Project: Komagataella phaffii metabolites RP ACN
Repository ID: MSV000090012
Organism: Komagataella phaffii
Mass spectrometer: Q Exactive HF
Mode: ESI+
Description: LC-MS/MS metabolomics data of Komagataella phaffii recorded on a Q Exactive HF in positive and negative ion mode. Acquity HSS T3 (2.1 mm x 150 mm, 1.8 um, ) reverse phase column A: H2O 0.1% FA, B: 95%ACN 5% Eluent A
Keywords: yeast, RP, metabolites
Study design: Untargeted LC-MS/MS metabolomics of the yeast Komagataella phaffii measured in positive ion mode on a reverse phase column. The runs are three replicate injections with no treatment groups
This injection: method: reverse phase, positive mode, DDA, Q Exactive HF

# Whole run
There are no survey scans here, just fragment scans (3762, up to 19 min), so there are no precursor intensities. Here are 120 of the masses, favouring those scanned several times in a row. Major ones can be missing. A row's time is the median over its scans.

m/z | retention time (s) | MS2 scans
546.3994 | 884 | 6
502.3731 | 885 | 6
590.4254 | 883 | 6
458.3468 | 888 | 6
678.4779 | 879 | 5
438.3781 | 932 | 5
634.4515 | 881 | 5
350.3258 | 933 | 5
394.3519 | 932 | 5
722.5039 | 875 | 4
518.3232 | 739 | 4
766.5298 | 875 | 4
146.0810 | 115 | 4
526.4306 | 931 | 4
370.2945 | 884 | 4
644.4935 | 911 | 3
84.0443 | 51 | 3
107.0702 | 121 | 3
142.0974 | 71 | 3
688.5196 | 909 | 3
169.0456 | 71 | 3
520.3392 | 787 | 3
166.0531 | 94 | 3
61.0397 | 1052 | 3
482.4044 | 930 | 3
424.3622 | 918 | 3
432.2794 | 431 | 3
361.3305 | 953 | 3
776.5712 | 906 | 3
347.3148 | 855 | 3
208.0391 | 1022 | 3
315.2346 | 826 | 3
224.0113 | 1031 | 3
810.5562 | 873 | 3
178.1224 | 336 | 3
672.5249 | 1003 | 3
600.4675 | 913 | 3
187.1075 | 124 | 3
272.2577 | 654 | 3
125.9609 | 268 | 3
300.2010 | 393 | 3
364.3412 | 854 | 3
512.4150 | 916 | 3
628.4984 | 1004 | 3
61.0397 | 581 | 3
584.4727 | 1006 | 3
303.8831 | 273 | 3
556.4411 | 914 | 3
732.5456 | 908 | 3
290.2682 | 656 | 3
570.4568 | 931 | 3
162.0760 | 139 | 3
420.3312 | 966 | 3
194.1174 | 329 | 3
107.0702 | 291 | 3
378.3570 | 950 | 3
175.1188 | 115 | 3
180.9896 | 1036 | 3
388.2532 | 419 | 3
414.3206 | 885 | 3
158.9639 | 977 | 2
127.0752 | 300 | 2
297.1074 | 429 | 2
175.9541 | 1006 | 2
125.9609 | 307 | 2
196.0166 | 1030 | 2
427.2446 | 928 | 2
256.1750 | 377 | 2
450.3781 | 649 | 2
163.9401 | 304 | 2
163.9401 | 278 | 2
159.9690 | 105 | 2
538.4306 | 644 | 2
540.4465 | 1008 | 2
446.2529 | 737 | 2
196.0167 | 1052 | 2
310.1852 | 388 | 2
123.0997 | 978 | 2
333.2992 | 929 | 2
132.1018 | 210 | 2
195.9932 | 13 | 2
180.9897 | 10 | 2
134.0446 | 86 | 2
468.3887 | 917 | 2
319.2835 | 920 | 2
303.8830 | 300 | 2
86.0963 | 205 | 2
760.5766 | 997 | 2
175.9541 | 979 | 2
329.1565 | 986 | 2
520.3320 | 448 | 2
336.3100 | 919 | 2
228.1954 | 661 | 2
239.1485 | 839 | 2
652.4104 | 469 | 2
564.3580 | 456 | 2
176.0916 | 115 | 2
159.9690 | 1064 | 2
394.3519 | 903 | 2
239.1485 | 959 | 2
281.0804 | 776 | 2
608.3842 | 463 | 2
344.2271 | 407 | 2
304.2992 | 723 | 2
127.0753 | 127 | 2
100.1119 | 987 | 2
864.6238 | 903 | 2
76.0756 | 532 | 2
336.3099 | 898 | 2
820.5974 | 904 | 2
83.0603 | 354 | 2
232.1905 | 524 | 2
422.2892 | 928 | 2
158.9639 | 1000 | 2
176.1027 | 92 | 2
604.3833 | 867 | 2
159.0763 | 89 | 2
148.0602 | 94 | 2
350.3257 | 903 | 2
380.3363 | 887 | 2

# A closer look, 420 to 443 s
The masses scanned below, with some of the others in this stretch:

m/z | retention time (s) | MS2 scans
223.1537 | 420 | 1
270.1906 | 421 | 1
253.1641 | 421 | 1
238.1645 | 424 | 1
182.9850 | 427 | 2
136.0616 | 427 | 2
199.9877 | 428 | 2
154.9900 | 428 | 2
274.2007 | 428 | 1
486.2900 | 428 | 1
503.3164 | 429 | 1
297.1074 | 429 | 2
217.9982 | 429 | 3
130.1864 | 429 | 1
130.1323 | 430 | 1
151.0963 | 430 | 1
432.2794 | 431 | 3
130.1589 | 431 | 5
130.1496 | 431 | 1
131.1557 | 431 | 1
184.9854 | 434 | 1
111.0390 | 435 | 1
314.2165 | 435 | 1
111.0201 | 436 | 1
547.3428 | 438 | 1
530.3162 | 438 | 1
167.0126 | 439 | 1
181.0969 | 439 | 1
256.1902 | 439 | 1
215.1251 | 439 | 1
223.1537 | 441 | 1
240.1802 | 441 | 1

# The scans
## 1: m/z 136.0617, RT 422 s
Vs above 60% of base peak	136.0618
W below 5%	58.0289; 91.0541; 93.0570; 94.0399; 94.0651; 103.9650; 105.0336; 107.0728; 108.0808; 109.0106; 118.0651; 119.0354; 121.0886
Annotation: The ion is C5H6N5+.

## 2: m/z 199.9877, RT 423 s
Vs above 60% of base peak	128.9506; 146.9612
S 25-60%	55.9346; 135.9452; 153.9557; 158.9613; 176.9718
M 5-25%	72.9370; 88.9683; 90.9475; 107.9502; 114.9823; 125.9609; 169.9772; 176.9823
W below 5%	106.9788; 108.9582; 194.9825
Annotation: Reads as inorganic or metal-containing ion.

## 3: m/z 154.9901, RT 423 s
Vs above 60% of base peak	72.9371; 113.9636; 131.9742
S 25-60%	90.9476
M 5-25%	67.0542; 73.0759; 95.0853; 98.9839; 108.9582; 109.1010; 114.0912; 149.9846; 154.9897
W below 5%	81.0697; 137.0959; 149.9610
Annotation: Reads as inorganic or metal-containing ion.

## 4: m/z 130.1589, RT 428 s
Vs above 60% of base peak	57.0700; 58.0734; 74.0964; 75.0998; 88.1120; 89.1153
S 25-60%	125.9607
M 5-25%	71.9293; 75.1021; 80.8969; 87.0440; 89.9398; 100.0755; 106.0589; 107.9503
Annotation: The ion is C8H20N+. Much of the strong signal is not assigned to this ion.

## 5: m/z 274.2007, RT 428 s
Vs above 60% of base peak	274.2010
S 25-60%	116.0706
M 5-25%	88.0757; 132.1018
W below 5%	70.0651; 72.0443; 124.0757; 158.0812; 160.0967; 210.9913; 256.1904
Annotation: The ion is C14H28NO4+.
Fragment ions:
  70.0651 C4H8N+
  72.0443 C3H6NO+
  88.0757 C4H10NO+
  116.0706 C5H10NO2+
  124.0757 C7H10NO+
  132.1018 C6H14NO2+
  158.0812 C7H12NO3+
  160.0967 C7H14NO3+
  256.1904 C14H26NO3+ loss of H2O
  274.2010 precursor

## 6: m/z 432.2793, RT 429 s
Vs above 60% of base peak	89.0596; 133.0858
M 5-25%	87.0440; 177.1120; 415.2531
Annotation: [M+NH4]+ of C18H38O10, probably Nonaethylene glycol, OCCOCCOCCOCCOCCOCCOCCOCCOCCO. Class: Organooxygen compounds.
Structure candidates for C18H38O10 [M+NH4]+, most likely first:
  88% Nonaethylene glycol, OCCOCCOCCOCCOCCOCCOCCOCCOCCO
  12% other
Fragment ions:
  87.0440 C4H7O2+
  89.0596 C4H9O2+ (piece *CCOCCO)
  133.0858 C6H13O3+ (piece *CCOCCOCCO)
  177.1120 C8H17O4+ (piece *CCOCCOCCOCCO)
  415.2531 C18H39O10+ loss of NH3

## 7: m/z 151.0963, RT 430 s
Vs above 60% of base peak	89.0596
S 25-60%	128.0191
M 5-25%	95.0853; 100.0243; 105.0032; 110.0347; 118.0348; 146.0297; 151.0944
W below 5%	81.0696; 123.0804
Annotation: [M+H]+ of C6H14O4, probably Triethylene glycol, OCCOCCOCCO.
Structure candidates for C6H14O4 [M+H]+, most likely first:
  76% Triethylene glycol, OCCOCCOCCO
  24% other
Fragment ions:
  89.0596 C4H9O2+ (piece *CCOCCO)

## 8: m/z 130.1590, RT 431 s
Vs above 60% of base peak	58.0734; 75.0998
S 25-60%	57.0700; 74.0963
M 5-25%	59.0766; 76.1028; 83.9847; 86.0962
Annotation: The ion is C8H20N+. Much of the strong signal is not assigned to this ion.

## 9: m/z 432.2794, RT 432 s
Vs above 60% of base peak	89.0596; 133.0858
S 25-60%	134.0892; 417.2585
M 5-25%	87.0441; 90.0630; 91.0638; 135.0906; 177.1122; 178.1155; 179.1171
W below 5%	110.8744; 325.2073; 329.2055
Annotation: [M+NH4]+ of C18H38O10, probably Nonaethylene glycol, OCCOCCOCCOCCOCCOCCOCCOCCOCCO. Class: Organooxygen compounds.
Structure candidates for C18H38O10 [M+NH4]+, most likely first:
  83% Nonaethylene glycol, OCCOCCOCCOCCOCCOCCOCCOCCOCCO
  17% other
Fragment ions:
  87.0441 C4H7O2+
  89.0596 C4H9O2+ (piece *CCOCCO)
  133.0858 C6H13O3+ (piece *CCOCCOCCO)
  177.1122 C8H17O4+ (piece *CCOCCOCCOCCO)

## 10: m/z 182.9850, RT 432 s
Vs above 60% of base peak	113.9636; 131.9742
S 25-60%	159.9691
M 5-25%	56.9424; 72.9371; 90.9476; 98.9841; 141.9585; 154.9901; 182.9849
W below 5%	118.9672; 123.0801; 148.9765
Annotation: Reads as inorganic or metal-containing ion.

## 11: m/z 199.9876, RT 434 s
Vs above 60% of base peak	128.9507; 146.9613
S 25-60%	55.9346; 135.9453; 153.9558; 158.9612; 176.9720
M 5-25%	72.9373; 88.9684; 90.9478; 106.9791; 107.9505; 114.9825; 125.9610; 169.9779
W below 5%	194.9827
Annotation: Reads as inorganic or metal-containing ion.

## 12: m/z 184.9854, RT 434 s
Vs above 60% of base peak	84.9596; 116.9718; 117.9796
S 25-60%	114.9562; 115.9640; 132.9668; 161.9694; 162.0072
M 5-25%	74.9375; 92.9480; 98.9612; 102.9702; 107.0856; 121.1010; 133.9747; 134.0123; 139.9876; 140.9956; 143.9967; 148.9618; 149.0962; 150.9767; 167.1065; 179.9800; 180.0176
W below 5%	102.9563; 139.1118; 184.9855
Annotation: Reads as inorganic or metal-containing ion.

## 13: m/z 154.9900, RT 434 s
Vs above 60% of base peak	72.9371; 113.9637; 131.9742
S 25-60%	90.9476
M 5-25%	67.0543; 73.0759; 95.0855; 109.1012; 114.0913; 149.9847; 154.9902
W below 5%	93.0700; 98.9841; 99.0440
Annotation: Reads as inorganic or metal-containing ion.

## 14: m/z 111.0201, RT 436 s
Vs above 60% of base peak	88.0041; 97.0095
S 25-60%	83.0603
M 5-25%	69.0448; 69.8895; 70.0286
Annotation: Best ion formula, uncertain: C4H8KO+. This ion alone may not settle the call.

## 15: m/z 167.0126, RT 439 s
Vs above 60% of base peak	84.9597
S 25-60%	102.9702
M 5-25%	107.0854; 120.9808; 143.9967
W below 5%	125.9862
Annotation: Reads as inorganic or metal-containing ion.

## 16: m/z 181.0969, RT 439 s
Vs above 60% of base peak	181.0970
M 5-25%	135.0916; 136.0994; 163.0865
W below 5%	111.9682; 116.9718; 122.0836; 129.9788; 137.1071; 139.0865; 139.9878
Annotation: The ion is C9H13N2O2+.
Fragment ions:
  122.0836 C7H10N2+•
  135.0916 C8H11N2+ loss of CH2O2
  136.0994 C8H12N2+•
  137.1071 C8H13N2+ loss of CO2
  139.0865 C7H11N2O+ loss of C2H2O
  163.0865 C9H11N2O+ loss of H2O
  181.0970 precursor

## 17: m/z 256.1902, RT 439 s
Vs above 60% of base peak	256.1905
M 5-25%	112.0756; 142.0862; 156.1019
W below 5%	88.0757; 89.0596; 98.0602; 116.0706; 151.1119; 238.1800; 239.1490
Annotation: The ion is C14H26NO3+.
Fragment ions:
  88.0757 C4H10NO+
  98.0602 C5H8NO+
  112.0756 C6H10NO+
  116.0706 C5H10NO2+
  142.0862 C7H12NO2+
  151.1119 C10H15O+
  156.1019 C8H14NO2+
  238.1800 C14H24NO2+ loss of H2O
  256.1905 precursor

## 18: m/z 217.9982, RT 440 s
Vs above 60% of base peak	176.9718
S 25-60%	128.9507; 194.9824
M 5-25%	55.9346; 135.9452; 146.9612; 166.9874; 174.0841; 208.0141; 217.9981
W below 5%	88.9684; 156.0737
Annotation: Reads as inorganic or metal-containing ion.

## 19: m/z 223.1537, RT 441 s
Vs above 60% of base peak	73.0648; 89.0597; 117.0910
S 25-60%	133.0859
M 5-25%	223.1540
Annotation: The ion is C10H23O5+. Class: Organooxygen compounds.
Fragment ions:
  73.0648 C4H9O+
  89.0597 C4H9O2+
  117.0910 C6H13O2+
  133.0859 C6H13O3+ loss of C4H10O2
  223.1540 precursor

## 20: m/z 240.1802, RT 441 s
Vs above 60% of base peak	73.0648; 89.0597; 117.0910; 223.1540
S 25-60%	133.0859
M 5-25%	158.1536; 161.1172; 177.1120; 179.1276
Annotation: [M+NH4]+ of C10H22O5, probably 3,6,9,12-Tetraoxatetradecan-1-ol, CCOCCOCCOCCOCCO. Class: Organooxygen compounds.
Structure candidates for C10H22O5 [M+NH4]+, most likely first:
  75% 3,6,9,12-Tetraoxatetradecan-1-ol, CCOCCOCCOCCOCCO
  25% other
Fragment ions:
  73.0648 C4H9O+ (piece *CCOCC)
  89.0597 C4H9O2+
  117.0910 C6H13O2+ (piece *CCOCCOCC)
  158.1536 C9H20NO+
  161.1172 C8H17O3+ (piece *CCOCCOCCOCC)
  177.1120 C8H17O4+
  179.1276 C8H19O4+ loss of C2H7NO
  223.1540 C10H23O5+ loss of NH3

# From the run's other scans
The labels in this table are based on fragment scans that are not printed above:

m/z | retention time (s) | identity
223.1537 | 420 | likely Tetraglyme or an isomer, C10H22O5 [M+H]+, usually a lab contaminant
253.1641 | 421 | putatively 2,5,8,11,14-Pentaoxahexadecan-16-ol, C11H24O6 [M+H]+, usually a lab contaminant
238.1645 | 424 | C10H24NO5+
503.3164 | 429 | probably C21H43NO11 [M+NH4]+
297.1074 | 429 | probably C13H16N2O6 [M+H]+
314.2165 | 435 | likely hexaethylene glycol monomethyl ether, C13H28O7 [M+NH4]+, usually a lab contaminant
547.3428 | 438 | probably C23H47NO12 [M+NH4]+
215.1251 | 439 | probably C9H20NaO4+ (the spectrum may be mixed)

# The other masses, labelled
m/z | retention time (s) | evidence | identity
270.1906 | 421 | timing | probably [M+NH4]+ of the molecule that gives 253.1641 (putatively 2,5,8,11,14-Pentaoxahexadecan-16-ol), usually a lab contaminant
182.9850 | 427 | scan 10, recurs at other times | probably an inorganic or metal-containing ion (perhaps background, or a peak's tail)
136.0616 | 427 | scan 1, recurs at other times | probably C5H6N5+ (perhaps background, or a peak's tail)
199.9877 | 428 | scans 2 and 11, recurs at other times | probably an inorganic or metal-containing ion (perhaps background, or a peak's tail)
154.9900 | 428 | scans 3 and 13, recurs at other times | probably an inorganic or metal-containing ion (perhaps background, or a peak's tail)
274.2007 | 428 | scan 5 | C14H28NO4+
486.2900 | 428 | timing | probably [M+H]+ of the molecule that gives 503.3164 (C21H43NO11)
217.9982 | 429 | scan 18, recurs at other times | probably an inorganic or metal-containing ion (perhaps background, or a peak's tail)
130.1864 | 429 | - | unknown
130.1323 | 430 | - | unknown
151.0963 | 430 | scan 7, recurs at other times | likely Triethylene glycol, C6H14O4 [M+H]+, usually a lab contaminant (perhaps background, or a peak's tail)
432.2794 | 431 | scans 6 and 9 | likely Nonaethylene glycol, C18H38O10 [M+NH4]+, usually a lab contaminant
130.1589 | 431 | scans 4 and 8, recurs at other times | probably C8H20N+ (the spectrum may be mixed) (perhaps background, or a peak's tail)
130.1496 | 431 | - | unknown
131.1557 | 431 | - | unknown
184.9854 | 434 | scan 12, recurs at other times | probably an inorganic or metal-containing ion (perhaps background, or a peak's tail)
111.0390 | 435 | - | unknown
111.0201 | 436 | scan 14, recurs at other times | tentatively C4H8KO+ (perhaps background, or a peak's tail)
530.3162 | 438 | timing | probably [M+H]+ of the molecule that gives 547.3428 (C23H47NO12)
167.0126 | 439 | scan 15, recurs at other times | probably an inorganic or metal-containing ion (perhaps background, or a peak's tail)
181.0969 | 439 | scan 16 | C9H13N2O2+
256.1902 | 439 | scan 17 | C14H26NO3+
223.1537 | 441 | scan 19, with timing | probably [M+H]+ of the molecule that gives 240.1802 (likely 3,6,9,12-Tetraoxatetradecan-1-ol), usually a lab contaminant
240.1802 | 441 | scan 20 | likely 3,6,9,12-Tetraoxatetradecan-1-ol, C10H22O5 [M+NH4]+, usually a lab contaminant

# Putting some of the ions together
- At 421 s, 2 masses probably come from one molecule, putatively 2,5,8,11,14-Pentaoxahexadecan-16-ol (C11H24O6), usually a lab contaminant: 253.1641 [M+H]+ and 270.1906 [M+NH4]+.
- At 429 s, 2 masses probably come from one molecule, C21H43NO11: 503.3164 [M+NH4]+ and 486.2900 [M+H]+.
- At 438 s, 2 masses probably come from one molecule, C23H47NO12: 547.3428 [M+NH4]+ and 530.3162 [M+H]+.
- At 441 s, 2 masses probably come from one molecule, likely 3,6,9,12-Tetraoxatetradecan-1-ol (C10H22O5), usually a lab contaminant: 240.1802 [M+NH4]+ and 223.1537 [M+H]+.